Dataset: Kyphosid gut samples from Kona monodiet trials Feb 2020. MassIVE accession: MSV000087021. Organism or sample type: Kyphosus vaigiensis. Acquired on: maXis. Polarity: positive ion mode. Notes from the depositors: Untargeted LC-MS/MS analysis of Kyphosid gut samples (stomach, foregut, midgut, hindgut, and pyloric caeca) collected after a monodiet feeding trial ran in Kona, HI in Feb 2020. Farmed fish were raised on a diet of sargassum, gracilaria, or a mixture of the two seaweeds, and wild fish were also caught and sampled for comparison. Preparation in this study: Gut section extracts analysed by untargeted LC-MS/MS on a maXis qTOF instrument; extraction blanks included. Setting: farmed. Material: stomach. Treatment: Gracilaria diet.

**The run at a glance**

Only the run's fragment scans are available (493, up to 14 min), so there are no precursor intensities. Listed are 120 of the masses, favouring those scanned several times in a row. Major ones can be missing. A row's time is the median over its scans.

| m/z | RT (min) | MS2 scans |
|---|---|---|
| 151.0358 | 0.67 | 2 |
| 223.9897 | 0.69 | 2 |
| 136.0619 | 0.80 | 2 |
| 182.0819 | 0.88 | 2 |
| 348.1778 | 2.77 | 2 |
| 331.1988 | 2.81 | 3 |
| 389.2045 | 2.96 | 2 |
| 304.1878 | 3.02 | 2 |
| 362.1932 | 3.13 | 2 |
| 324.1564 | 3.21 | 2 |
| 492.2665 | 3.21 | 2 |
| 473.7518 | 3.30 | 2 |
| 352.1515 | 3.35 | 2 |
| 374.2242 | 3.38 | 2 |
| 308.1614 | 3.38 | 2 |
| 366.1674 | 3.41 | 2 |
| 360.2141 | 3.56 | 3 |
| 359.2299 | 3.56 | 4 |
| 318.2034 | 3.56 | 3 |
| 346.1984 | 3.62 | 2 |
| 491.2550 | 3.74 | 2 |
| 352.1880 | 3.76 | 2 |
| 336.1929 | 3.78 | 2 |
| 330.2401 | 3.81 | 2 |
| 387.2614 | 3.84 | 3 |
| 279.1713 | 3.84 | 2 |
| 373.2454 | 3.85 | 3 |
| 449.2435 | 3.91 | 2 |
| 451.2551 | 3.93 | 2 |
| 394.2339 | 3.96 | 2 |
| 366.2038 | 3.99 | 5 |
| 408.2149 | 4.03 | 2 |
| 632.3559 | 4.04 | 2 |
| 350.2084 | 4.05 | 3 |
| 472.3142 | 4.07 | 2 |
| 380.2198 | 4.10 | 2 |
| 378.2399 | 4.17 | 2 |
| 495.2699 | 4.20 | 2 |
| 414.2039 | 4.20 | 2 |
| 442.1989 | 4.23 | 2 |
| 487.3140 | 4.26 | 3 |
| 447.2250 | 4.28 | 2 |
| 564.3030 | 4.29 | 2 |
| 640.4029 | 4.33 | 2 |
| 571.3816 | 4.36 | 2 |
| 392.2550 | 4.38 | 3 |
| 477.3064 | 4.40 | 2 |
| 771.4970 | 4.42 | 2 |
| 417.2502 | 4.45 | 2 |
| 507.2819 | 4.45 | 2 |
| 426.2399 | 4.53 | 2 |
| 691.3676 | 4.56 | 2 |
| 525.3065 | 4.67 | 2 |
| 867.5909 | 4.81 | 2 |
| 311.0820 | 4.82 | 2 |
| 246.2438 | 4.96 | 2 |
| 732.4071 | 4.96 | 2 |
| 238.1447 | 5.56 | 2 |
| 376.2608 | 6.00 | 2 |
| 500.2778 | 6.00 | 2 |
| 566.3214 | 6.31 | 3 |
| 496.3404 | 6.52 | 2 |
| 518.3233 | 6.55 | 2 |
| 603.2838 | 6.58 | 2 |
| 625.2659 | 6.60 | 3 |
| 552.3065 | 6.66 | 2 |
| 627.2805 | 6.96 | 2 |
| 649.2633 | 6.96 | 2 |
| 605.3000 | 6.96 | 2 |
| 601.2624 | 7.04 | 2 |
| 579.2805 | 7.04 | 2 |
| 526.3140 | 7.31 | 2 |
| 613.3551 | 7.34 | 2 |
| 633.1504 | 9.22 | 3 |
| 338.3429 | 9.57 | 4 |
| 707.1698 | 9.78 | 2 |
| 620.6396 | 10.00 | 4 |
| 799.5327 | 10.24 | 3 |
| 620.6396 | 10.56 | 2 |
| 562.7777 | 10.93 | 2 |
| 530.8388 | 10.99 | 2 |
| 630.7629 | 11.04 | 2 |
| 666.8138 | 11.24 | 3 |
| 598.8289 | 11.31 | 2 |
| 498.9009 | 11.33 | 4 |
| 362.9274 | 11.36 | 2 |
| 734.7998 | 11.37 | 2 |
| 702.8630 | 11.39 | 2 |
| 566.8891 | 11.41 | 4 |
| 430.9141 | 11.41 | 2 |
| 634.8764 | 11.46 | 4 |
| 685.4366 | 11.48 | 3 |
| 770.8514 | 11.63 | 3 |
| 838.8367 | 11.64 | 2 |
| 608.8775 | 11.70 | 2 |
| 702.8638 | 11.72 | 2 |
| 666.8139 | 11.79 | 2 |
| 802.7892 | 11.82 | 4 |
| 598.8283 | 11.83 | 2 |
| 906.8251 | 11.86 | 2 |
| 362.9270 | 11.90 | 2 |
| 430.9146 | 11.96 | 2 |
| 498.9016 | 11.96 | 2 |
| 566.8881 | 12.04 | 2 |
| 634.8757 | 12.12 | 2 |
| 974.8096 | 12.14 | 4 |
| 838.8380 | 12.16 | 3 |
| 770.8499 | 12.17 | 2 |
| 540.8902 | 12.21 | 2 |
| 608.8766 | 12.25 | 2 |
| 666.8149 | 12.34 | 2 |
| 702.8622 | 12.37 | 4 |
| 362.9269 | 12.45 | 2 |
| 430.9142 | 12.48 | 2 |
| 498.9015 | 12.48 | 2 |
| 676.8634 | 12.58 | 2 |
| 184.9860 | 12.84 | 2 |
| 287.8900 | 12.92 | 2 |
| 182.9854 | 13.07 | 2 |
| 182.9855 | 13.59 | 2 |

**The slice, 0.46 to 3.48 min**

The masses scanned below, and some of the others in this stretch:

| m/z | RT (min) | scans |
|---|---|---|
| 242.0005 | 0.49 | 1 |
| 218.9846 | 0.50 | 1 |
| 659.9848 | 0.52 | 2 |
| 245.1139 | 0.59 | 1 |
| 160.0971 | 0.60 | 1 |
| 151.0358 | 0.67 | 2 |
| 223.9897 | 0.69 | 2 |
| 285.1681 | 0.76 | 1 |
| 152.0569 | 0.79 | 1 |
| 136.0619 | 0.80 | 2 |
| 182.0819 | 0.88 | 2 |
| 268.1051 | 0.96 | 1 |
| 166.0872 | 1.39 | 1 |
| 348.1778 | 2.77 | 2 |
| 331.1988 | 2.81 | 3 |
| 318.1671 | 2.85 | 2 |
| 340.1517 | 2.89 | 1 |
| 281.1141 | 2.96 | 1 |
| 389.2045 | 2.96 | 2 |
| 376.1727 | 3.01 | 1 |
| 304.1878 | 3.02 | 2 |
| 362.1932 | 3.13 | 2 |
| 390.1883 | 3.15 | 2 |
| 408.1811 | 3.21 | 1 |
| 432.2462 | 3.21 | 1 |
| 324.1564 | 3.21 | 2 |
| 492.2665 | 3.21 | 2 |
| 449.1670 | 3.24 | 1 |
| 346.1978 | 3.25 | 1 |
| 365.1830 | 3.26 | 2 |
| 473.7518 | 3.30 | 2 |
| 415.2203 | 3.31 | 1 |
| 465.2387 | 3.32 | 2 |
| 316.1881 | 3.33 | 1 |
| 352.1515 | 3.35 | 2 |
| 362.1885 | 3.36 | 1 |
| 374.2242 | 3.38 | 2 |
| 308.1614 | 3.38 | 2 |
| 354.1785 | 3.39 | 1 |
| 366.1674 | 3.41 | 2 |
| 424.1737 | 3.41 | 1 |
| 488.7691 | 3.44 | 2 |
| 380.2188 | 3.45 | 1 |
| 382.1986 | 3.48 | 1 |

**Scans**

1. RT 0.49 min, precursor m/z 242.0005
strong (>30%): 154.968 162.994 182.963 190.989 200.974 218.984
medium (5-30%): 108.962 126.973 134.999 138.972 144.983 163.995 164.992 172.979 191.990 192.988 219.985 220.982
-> Reads as inorganic or metal-containing ion. (p = 0.80)

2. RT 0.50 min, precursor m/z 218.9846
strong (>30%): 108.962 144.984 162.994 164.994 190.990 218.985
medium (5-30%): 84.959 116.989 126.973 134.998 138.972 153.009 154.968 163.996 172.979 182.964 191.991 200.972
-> Reads as inorganic or metal-containing ion. (p = 0.80)

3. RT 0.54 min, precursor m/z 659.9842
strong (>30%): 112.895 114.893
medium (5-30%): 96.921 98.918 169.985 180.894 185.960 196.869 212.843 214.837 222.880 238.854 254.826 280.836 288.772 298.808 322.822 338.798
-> Reads as inorganic or metal-containing ion. A better scan would help confirm this. (p = 0.78)

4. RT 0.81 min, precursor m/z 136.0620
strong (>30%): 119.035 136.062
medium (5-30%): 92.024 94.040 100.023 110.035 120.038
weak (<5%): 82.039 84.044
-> Composition C5H6N5+; not identified further. (p = 1.00). Class: Imidazopyrimidines.
Fragment ions: 82.039 C3H4N3+ loss of C2H2N2 | 92.024 C4H2N3+ loss of CH4N2 | 94.040 C4H4N3+ loss of CH2N2 | 119.035 C5H3N4+ loss of NH3 | 136.062 C5H6N5+ precursor

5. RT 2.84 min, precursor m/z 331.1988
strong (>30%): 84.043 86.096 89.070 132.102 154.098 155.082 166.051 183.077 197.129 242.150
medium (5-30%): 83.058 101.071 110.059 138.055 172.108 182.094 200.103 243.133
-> Likely formula C14H26N4O5 ([M+H]+, ion C14H27N4O5+). (p = 0.97).
Fragment ions: 86.096 C5H12N+ | 101.071 C4H9N2O+ | 110.059 C6H8NO+ | 132.102 C6H14NO2+ loss of C8H13N3O3 | 138.055 C7H8NO2+ loss of C7H19N3O3 | 155.082 C7H11N2O2+ loss of C7H16N2O3 | 166.051 C8H8NO3+ | 172.108 C7H14N3O2+ loss of C7H13NO3 | 182.094 C10H14O3+• | 183.077 C8H11N2O3+ loss of C6H16N2O2 | 197.129 C10H17N2O2+ loss of C4H10N2O3 | 200.103 C8H14N3O3+ loss of C6H13NO2 | 242.150 C11H20N3O3+ loss of C3H7NO2 | 243.133 C11H19N2O4+ loss of C3H8N2O
Structure candidates for C14H26N4O5 [M+H]+, most likely first: Gln-Ala-Leu, CC(C)CC(NC(=O)C(C)NC(=O)C(N)CCC(N)=O)C(=O)O: 11% | something else: 89%

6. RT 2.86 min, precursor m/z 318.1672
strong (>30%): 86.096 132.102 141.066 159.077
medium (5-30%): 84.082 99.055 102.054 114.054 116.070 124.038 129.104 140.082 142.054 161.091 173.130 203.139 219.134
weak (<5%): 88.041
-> Likely formula C13H23N3O6 ([M+H]+, ion C13H24N3O6+). (p = 0.98). Class: Polypeptides.
Fragment ions: 86.096 C5H12N+ | 99.055 C4H7N2O+ | 102.054 C4H8NO2+ | 114.054 C5H8NO2+ | 116.070 C5H10NO2+ | 124.038 C6H6NO2+ loss of C7H18N2O4 | 132.102 C6H14NO2+ loss of C7H10N2O4 | 140.082 C6H10N3O+ loss of C7H14O5 | 141.066 C6H9N2O2+ loss of C7H15NO4 | 159.077 C6H11N2O3+ loss of C7H13NO3 | 161.091 C6H13N2O3+ loss of C7H11NO3 | 203.139 C9H19N2O3+ loss of C4H5NO3 | 219.134 C9H19N2O4+ loss of C4H5NO2
Structure candidates for C13H23N3O6 [M+H]+, most likely first: Asp-Ala-Ile, CCC(C)C(NC(=O)C(C)NC(=O)C(N)CC(=O)O)C(=O)O: 7% | Asp-Ala-Leu, CC(C)CC(NC(=O)C(C)NC(=O)C(N)CC(=O)O)C(=O)O: 6% | something else: 87%

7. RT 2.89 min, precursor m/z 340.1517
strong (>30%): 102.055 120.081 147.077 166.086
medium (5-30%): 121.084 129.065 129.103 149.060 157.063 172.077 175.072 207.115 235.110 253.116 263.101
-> Elutes with scan 6, and the two masses fit one molecule, C13H23N3O6, as [M+H]+ there and [M+Na]+ here. Without that clue: Tentatively Ser-Ser-Phe, NC(CO)C(=O)NC(CO)C(=O)NC(Cc1ccccc1)C(=O)O or a related isomer (C15H21N3O6, [M+H]+). (p = 0.58).
Fragment ions: 102.055 C4H8NO2+ | 129.065 C5H9N2O2+ | 129.103 C6H13N2O+ | 147.077 C5H11N2O3+ loss of C10H11NO3 | 149.060 C9H9O2+ loss of C6H13N3O4 | 166.086 C9H12NO2+ loss of C6H10N2O4 | 172.077 C11H10NO+ loss of C4H12N2O5 | 175.072 C6H11N2O4+ loss of C9H11NO2 | 253.116 C12H17N2O4+ loss of C3H5NO2 | 263.101 C13H15N2O4+ loss of C2H7NO2

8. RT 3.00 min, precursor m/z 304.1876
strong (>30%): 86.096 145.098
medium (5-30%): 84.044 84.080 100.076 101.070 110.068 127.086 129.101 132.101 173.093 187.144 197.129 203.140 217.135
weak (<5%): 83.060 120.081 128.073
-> Likely formula C13H25N3O5 ([M+H]+, ion C13H26N3O5+). (p = 0.89).
Fragment ions: 83.060 C4H7N2+ | 84.044 C4H6NO+ | 84.080 C5H10N+ | 86.096 C5H12N+ | 100.076 C5H10NO+ | 101.070 C4H9N2O+ | 127.086 C6H11N2O+ loss of C7H15NO4 | 129.101 C6H13N2O+ loss of C7H13NO4 | 132.101 C6H14NO2+ loss of C7H12N2O3 | 145.098 C6H13N2O2+ loss of C7H13NO3 | 173.093 C7H13N2O3+ loss of C6H13NO2 | 187.144 C9H19N2O2+ loss of C4H7NO3 | 197.129 C10H17N2O2+ loss of C3H9NO3 | 203.140 C9H19N2O3+ loss of C4H7NO2
Structure candidates for C13H25N3O5 [M+H]+, most likely first: Thr-Ala-Leu, CC(C)CC(NC(=O)C(C)NC(=O)C(N)C(C)O)C(=O)O: 10% | Thr-Ala-Ile, CCC(C)C(NC(=O)C(C)NC(=O)C(N)C(C)O)C(=O)O: 10% | something else: 80%

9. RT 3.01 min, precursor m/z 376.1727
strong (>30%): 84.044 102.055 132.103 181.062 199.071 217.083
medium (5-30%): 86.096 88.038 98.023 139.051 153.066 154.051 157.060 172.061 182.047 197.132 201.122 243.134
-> Likely formula C15H25N3O8 ([M+H]+, ion C15H26N3O8+). (p = 0.97). Class: Polypeptides.
Fragment ions: 84.044 C4H6NO+ | 86.096 C5H12N+ | 88.038 C3H6NO2+ | 98.023 C4H4NO2+ | 102.055 C4H8NO2+ | 132.103 C6H14NO2+ | 139.051 C6H7N2O2+ | 153.066 C7H9N2O2+ | 154.051 C7H8NO3+ | 157.060 C6H9N2O3+ | 172.061 C7H10NO4+ | 181.062 C11H7N3+• | 182.047 C11H6N2O+• | 199.071 C8H11N2O4+ loss of C7H15NO4 | 217.083 C8H13N2O5+ loss of C7H13NO3 | 243.134 C11H19N2O4+ loss of C4H7NO4
Structure candidates for C15H25N3O8 [M+H]+, most likely first: Asp-Glu-Leu, CC(C)CC(NC(=O)C(CCC(=O)O)NC(=O)C(N)CC(=O)O)C(=O)O: 10% | Asp-Glu-Ile, CCC(C)C(NC(=O)C(CCC(=O)O)NC(=O)C(N)CC(=O)O)C(=O)O: 7% | Glu-Asp-Ile, CCC(C)C(NC(=O)C(CC(=O)O)NC(=O)C(N)CCC(=O)O)C(=O)O: 4% | something else: 79%

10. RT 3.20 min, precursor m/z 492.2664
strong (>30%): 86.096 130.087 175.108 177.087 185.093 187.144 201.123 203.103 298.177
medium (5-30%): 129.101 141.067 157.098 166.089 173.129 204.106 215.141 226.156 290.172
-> Likely formula C20H37N5O9 ([M+H]+, ion C20H38N5O9+). (p = 1.00).
Fragment ions: 86.096 C5H12N+ | 129.101 C6H13N2O+ | 130.087 C6H12NO2+ | 141.067 C6H9N2O2+ | 157.098 C7H13N2O2+ | 173.129 C8H17N2O2+ | 175.108 C7H15N2O3+ | 177.087 C6H13N2O4+ | 185.093 C8H13N2O3+ | 187.144 C9H19N2O2+ | 201.123 C9H17N2O3+ | 203.103 C8H15N2O4+ | 215.141 C13H17N3+• | 290.172 C12H24N3O5+ | 298.177 C14H24N3O4+ loss of C6H14N2O5

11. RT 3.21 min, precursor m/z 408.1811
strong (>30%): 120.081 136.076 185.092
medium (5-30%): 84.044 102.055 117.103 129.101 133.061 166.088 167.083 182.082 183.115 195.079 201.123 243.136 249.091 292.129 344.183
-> Ion C17H23FN7O4+; neutral C17H22FN7O4, RDBE 10; structure open.
Fragment ions: 84.044 C4H6NO+ | 102.055 C4H8NO2+ | 133.061 C4H9N2O3+ | 166.088 C6H13FNO3+ | 167.083 C5H12FN2O3+ | 183.115 C6H16FN2O3+ | 201.123 C9H17N2O3+

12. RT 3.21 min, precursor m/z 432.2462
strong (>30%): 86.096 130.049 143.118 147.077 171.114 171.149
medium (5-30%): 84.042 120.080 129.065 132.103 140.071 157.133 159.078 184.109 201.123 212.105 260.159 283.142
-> Ion formula probably C18H34N5O7+. (p = 0.66).
Fragment ions: 86.096 C5H12N+ | 129.065 C5H9N2O2+ | 130.049 C5H8NO3+ | 140.071 C7H10NO2+ | 143.118 C7H15N2O+ | 147.077 C5H11N2O3+ | 157.133 C8H17N2O+ | 171.149 C9H19N2O+ | 201.123 C9H17N2O3+ | 260.159 C11H22N3O4+ loss of C7H12N2O3
Structure candidates for C18H33N5O7 [M+H]+, most likely first: CC(C)CC(NC(=O)C(C)NC(=O)C(NC(=O)C(N)CCC(N)=O)C(C)O)C(=O)O (in silico): 5% | Ala-Leu-Thr-Gln, CC(C)CC(NC(=O)C(C)N)C(=O)NC(C(=O)NC(CCC(N)=O)C(=O)O)C(C)O: 3% | CCC(C)C(NC(=O)C(C)NC(=O)C(NC(=O)C(N)CCC(N)=O)C(C)O)C(=O)O (in silico): 3% | something else: 89%

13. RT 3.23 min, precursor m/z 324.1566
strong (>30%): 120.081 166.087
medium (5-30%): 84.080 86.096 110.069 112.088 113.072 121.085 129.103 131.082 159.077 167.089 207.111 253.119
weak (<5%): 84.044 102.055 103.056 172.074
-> [M+H]+ of C15H21N3O5; probably Ala-Ser-Phe, CC(N)C(=O)NC(CO)C(=O)NC(Cc1ccccc1)C(=O)O or a near isomer. (p = 0.75).
Fragment ions: 84.044 C4H6NO+ | 84.080 C5H10N+ | 86.096 C5H12N+ | 102.055 C4H8NO2+ | 112.088 C5H10N3+ | 113.072 C5H9N2O+ | 129.103 C6H13N2O+ loss of C9H9NO4 | 131.082 C5H11N2O2+ loss of C10H11NO3 | 166.087 C9H12NO2+ loss of C6H10N2O3 | 253.119 C12H17N2O4+ loss of C3H5NO

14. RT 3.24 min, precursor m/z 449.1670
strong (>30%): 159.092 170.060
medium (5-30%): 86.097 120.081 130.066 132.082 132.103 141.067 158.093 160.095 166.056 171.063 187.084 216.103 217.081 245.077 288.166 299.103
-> Tentatively NC(Cc1c[nH]c2ccccc12)C(=O)NC(CCC(=O)O)C(=O)NC(CC(=O)O)C(=O)O or a related isomer (C20H24N4O8, [M+H]+). (p = 0.66).
Fragment ions: 86.097 C5H12N+ | 130.066 C9H8N+ | 132.082 C9H10N+ | 158.093 C6H12N3O2+ | 159.092 C10H11N2+ | 170.060 C11H8NO+ | 216.103 C13H14NO2+ | 217.081 C8H13N2O5+ | 245.077 C9H13N2O6+ | 299.103 C16H15N2O4+ loss of C4H10N2O4

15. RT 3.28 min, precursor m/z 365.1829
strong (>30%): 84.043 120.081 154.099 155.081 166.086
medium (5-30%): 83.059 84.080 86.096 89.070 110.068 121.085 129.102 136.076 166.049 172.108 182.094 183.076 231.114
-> Likely formula C17H24N4O5 ([M+H]+, ion C17H25N4O5+). (p = 0.99). Class: Polypeptides.
Fragment ions: 83.059 C4H7N2+ | 84.043 C4H6NO+ | 84.080 C5H10N+ | 86.096 C5H12N+ | 89.070 C3H9N2O+ | 129.102 C6H13N2O+ | 136.076 C8H10NO+ | 155.081 C7H11N2O2+ | 166.049 C8H8NO3+ loss of C9H17N3O2 | 166.086 C9H12NO2+ loss of C8H13N3O3 | 172.108 C7H14N3O2+ loss of C10H11NO3 | 182.094 C10H14O3+• | 183.076 C8H11N2O3+ loss of C9H14N2O2 | 231.114 C13H15N2O2+ loss of C4H10N2O3
Structure candidates for C17H24N4O5 [M+H]+, most likely first: Ala-Gln-Phe, CC(N)C(=O)NC(CCC(N)=O)C(=O)NC(Cc1ccccc1)C(=O)O: 49% | something else: 51%

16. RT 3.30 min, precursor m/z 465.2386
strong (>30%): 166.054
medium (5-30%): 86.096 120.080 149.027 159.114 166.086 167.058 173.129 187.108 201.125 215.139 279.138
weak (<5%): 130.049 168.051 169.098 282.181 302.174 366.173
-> Fragments with one fitting formula: 86.096 C5H12N+. Commonly read as 86.096 (leucine or isoleucine immonium), though other structures fit.

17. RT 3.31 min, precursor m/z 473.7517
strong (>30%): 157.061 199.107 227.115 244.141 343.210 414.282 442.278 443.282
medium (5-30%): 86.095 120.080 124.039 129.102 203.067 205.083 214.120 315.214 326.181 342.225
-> Fragments with one fitting formula: 157.061 C6H9N2O3+.

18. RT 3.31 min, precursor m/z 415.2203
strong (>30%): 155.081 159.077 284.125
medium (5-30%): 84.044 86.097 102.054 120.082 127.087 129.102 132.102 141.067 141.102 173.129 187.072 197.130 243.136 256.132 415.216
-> Likely formula C18H30N4O7 ([M+H]+, ion C18H31N4O7+). (p = 0.95). Class: Polypeptides.
Fragment ions: 84.044 C4H6NO+ | 86.097 C5H12N+ | 127.087 C6H11N2O+ | 129.102 C6H13N2O+ | 132.102 C6H14NO2+ | 141.102 C7H13N2O+ | 155.081 C7H11N2O2+ | 173.129 C8H17N2O2+ | 256.132 C16H18NO2+ | 415.216 C18H31N4O7+ precursor
Structure candidates for C18H30N4O7 [M+H]+, most likely first: CC(C)CC(NC(=O)C(CCC(=O)O)NC(=O)CNC(=O)C1CCCN1)C(=O)O (in silico): 6% | CCC(C)C(NC(=O)C(CCC(=O)O)NC(=O)CNC(=O)C1CCCN1)C(=O)O (in silico): 5% | something else: 89%

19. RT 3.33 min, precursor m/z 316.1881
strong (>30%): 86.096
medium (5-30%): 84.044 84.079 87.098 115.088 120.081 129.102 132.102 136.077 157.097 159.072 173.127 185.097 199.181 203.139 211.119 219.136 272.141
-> Likely formula C14H25N3O5 ([M+H]+, ion C14H26N3O5+). (p = 0.94).
Fragment ions: 84.044 C4H6NO+ | 86.096 C5H12N+ | 129.102 C6H13N2O+ loss of C8H13NO4 | 132.102 C6H14NO2+ loss of C8H12N2O3 | 157.097 C7H13N2O2+ loss of C7H13NO3 | 173.127 C8H17N2O2+ loss of C6H9NO3 | 185.097 C13H13O+ | 199.181 C11H23N2O+ loss of C3H3NO4 | 203.139 C9H19N2O3+ loss of C5H7NO2 | 211.119 C11H17NO3+• | 219.136 C12H17N3O+•

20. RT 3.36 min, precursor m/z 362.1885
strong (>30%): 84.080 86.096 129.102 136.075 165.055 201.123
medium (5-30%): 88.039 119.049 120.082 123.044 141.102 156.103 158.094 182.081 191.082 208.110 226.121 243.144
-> Fragments with one fitting formula: 156.103 C8H14NO2+, 123.044 C7H7O2+, 88.039 C3H6NO2+, 86.096 C5H12N+, 84.080 C5H10N+. Commonly read as 86.096 (leucine or isoleucine immonium), 84.080 (lysine or pipecolate immonium), though other structures fit.

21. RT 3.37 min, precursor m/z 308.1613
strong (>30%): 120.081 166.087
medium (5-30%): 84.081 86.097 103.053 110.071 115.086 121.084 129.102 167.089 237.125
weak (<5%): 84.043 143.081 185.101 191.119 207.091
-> Likely formula C15H21N3O4 ([M+H]+, ion C15H22N3O4+). (p = 0.99).
Fragment ions: 84.081 C5H10N+ | 86.097 C5H12N+ | 103.053 C8H7+ | 110.071 C5H8N3+ loss of C10H14O4 | 115.086 C5H11N2O+ loss of C10H11NO3 | 129.102 C6H13N2O+ loss of C9H9NO3 | 166.087 C9H12NO2+ loss of C6H10N2O2

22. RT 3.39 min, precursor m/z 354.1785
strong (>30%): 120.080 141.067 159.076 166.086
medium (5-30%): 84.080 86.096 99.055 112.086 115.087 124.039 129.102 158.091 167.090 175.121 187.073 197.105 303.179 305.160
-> Fragments with one fitting formula: 115.087 C5H11N2O+, 112.086 C5H10N3+, 99.055 C4H7N2O+, 86.096 C5H12N+, 84.080 C5H10N+. Candidate ion formulas, none certain: C15H24N5O5+ 0.15.

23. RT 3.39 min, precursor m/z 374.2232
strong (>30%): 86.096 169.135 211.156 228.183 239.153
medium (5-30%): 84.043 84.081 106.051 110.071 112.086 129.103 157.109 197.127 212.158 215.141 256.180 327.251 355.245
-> Fragments with one fitting formula: 129.103 C6H13N2O+, 106.051 C3H8NO3+, 86.096 C5H12N+, 84.081 C5H10N+. Commonly read as 86.096 (leucine or isoleucine immonium), 84.081 (lysine or pipecolate immonium), though other structures fit.

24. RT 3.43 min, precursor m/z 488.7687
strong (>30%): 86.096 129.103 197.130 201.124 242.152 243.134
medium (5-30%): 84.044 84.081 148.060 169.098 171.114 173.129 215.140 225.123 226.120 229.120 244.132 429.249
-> Fragments with one fitting formula: 129.103 C6H13N2O+, 86.096 C5H12N+, 84.081 C5H10N+, 84.044 C4H6NO+. Commonly read as 86.096 (leucine or isoleucine immonium), 84.081 (lysine or pipecolate immonium), 84.044 (glutamate or glutamine fragment), though other structures fit.

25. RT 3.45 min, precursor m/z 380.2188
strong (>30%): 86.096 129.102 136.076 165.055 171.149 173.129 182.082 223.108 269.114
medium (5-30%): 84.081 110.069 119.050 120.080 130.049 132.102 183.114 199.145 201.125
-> Likely formula C19H29N3O5 ([M+H]+, ion C19H30N3O5+). (p = 0.96).
Fragment ions: 84.081 C5H10N+ | 86.096 C5H12N+ | 119.050 C8H7O+ | 129.102 C6H13N2O+ | 130.049 C5H8NO3+ | 132.102 C6H14NO2+ | 136.076 C8H10NO+ | 165.055 C9H9O3+ | 171.149 C9H19N2O+ | 173.129 C8H17N2O2+ | 182.082 C9H12NO3+ loss of C10H18N2O2 | 199.145 C10H19N2O2+ loss of C9H11NO3 | 223.108 C11H15N2O3+ loss of C8H15NO2 | 269.114 C12H17N2O5+ loss of C7H13N

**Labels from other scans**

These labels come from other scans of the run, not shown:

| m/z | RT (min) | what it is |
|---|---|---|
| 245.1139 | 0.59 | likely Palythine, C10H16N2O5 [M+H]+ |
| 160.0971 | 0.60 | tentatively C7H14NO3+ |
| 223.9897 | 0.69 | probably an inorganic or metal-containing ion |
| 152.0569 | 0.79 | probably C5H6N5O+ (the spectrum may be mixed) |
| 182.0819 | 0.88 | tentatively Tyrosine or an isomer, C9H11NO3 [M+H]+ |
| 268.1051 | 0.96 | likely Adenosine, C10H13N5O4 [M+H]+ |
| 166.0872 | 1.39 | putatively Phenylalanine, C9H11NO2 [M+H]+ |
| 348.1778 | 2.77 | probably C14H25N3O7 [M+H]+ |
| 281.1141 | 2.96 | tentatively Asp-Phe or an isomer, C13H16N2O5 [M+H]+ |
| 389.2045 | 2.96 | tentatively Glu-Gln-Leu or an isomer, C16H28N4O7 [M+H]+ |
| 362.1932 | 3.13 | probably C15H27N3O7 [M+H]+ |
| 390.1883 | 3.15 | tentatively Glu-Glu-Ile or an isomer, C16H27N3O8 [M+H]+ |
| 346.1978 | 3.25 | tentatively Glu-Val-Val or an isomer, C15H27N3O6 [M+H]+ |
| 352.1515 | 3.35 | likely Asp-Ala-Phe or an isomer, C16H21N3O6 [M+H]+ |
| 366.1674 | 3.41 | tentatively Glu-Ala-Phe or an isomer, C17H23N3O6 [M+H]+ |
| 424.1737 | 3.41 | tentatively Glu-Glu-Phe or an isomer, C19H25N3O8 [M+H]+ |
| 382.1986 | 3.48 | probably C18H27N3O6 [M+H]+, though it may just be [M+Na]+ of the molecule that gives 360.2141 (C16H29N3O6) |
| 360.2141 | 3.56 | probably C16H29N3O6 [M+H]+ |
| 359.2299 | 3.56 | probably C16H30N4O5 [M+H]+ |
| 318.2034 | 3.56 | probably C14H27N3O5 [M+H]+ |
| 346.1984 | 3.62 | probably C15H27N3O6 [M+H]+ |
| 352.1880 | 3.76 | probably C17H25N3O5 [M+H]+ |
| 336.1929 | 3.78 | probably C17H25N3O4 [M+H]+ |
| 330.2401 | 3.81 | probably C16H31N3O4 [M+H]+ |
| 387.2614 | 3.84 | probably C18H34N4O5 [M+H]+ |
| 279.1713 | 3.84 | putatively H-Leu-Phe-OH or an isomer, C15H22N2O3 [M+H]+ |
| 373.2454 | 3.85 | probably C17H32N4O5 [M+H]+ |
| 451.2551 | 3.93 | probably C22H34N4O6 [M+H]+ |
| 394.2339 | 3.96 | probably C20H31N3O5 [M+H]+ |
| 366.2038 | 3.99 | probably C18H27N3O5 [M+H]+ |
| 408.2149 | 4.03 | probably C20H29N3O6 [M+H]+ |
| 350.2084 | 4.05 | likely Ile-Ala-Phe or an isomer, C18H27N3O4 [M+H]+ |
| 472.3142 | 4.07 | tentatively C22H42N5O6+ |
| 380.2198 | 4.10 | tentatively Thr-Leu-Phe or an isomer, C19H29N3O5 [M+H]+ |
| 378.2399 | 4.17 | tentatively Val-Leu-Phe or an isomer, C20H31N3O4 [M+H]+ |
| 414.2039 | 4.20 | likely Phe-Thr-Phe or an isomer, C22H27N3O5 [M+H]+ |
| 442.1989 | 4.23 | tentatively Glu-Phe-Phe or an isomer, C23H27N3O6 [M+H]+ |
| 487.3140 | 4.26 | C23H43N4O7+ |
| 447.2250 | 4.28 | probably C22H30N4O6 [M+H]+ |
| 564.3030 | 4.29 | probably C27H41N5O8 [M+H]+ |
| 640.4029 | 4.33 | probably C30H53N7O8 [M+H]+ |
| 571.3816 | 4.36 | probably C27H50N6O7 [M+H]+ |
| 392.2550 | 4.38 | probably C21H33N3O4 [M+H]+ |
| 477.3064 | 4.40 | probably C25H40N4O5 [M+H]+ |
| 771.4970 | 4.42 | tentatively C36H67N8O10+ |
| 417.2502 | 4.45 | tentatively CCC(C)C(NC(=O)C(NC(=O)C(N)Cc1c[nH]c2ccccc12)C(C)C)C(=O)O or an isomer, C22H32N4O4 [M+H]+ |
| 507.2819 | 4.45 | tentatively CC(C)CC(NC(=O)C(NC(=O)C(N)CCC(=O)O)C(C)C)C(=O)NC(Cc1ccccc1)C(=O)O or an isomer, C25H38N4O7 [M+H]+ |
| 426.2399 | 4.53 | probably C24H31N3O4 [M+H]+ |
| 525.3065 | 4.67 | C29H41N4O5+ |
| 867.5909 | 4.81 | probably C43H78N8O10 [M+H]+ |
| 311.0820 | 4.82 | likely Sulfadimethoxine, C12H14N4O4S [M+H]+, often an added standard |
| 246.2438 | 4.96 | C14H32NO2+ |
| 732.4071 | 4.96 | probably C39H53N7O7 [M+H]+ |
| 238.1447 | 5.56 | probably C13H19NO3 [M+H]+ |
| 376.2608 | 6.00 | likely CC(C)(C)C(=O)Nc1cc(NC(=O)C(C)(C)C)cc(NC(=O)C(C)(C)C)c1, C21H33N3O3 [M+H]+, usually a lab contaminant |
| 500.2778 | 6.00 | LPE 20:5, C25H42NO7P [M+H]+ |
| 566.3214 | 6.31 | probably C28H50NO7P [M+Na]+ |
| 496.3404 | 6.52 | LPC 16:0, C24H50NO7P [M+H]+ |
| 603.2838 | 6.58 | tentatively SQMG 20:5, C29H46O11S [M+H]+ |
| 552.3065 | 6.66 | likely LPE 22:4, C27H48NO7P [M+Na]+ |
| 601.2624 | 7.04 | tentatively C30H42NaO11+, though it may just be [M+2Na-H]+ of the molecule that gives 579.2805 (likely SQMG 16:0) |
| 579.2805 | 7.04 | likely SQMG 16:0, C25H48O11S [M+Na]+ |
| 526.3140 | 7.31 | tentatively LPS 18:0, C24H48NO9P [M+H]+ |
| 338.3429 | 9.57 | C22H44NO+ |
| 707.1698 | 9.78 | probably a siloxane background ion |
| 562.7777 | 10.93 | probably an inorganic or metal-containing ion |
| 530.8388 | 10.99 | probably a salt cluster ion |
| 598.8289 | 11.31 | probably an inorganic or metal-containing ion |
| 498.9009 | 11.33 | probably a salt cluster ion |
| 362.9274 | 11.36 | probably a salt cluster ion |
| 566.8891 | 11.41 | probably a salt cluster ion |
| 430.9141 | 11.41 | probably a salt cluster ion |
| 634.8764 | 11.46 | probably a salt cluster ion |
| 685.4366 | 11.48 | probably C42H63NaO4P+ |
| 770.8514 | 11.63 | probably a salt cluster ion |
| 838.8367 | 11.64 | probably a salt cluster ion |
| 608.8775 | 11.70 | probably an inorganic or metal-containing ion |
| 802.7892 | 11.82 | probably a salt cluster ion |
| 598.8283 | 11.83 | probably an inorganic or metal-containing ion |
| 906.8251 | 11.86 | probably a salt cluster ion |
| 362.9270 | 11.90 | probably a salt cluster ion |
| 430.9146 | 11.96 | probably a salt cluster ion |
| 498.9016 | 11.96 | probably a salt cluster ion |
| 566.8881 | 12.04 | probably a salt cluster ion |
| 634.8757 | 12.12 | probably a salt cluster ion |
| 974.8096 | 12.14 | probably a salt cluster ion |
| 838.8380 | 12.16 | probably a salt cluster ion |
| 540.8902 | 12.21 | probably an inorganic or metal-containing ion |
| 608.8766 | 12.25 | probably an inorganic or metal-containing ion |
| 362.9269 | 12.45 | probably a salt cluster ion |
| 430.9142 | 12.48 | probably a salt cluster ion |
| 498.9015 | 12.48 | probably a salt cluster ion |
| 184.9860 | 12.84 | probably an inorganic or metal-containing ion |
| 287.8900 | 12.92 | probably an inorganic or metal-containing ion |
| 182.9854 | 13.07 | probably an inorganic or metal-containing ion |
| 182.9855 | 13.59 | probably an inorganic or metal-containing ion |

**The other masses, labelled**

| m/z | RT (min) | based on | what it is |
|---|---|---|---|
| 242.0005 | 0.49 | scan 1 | probably an inorganic or metal-containing ion |
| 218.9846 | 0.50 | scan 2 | probably an inorganic or metal-containing ion |
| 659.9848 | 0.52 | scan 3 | probably an inorganic or metal-containing ion |
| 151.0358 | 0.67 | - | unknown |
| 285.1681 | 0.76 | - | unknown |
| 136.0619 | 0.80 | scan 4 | C5H6N5+ |
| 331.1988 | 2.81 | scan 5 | probably C14H26N4O5 [M+H]+ |
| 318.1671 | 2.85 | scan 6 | probably C13H23N3O6 [M+H]+ |
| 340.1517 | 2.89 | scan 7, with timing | tentatively Ser-Ser-Phe or an isomer, C15H21N3O6 [M+H]+, though it may just be [M+Na]+ of the molecule that gives 318.1671 (C13H23N3O6) |
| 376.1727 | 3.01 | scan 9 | probably C15H25N3O8 [M+H]+ |
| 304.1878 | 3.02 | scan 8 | probably C13H25N3O5 [M+H]+ |
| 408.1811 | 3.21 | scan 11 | C17H23FN7O4+ |
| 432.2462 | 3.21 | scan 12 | tentatively C18H34N5O7+ |
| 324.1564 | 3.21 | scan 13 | likely Ala-Ser-Phe or an isomer, C15H21N3O5 [M+H]+ |
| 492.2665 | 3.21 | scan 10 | probably C20H37N5O9 [M+H]+ |
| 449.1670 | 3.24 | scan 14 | tentatively NC(Cc1c[nH]c2ccccc12)C(=O)NC(CCC(=O)O)C(=O)NC(CC(=O)O)C(=O)O or an isomer, C20H24N4O8 [M+H]+ |
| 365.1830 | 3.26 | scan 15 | probably C17H24N4O5 [M+H]+ |
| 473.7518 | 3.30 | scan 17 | unknown |
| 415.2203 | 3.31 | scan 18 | probably C18H30N4O7 [M+H]+ |
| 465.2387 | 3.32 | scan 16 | unknown |
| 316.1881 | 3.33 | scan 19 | probably C14H25N3O5 [M+H]+ |
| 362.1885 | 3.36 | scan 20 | unknown |
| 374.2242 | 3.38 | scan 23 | unknown |
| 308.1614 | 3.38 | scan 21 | probably C15H21N3O4 [M+H]+ |
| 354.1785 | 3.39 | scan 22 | unknown |
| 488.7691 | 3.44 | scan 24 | unknown |
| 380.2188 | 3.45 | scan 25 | probably C19H29N3O5 [M+H]+ |
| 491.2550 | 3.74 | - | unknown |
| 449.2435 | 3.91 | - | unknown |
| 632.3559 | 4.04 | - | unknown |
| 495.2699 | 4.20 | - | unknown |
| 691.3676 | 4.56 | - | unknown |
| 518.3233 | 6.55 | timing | probably [M+Na]+ of the molecule that gives 496.3404 (LPC 16:0) |
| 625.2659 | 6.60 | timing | probably [M+Na]+ of the molecule that gives 603.2838 (tentatively SQMG 20:5) |
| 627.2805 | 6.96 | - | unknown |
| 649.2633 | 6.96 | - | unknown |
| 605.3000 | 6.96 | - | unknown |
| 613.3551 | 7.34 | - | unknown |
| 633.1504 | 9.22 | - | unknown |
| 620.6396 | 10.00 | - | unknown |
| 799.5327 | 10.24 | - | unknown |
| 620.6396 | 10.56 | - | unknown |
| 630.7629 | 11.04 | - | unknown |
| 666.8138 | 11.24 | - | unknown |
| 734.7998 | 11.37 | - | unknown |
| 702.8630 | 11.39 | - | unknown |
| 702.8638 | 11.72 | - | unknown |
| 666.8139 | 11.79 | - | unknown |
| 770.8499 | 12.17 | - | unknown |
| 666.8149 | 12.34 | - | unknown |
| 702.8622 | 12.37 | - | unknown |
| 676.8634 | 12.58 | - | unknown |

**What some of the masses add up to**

- At 6.52 min, 2 masses probably come from one molecule, LPC 16:0 (C24H50NO7P): 496.3404 [M+H]+ and 518.3233 [M+Na]+.
- At 6.58 min, 2 masses probably come from one molecule, tentatively SQMG 20:5 (C29H46O11S): 603.2838 [M+H]+ and 625.2659 [M+Na]+.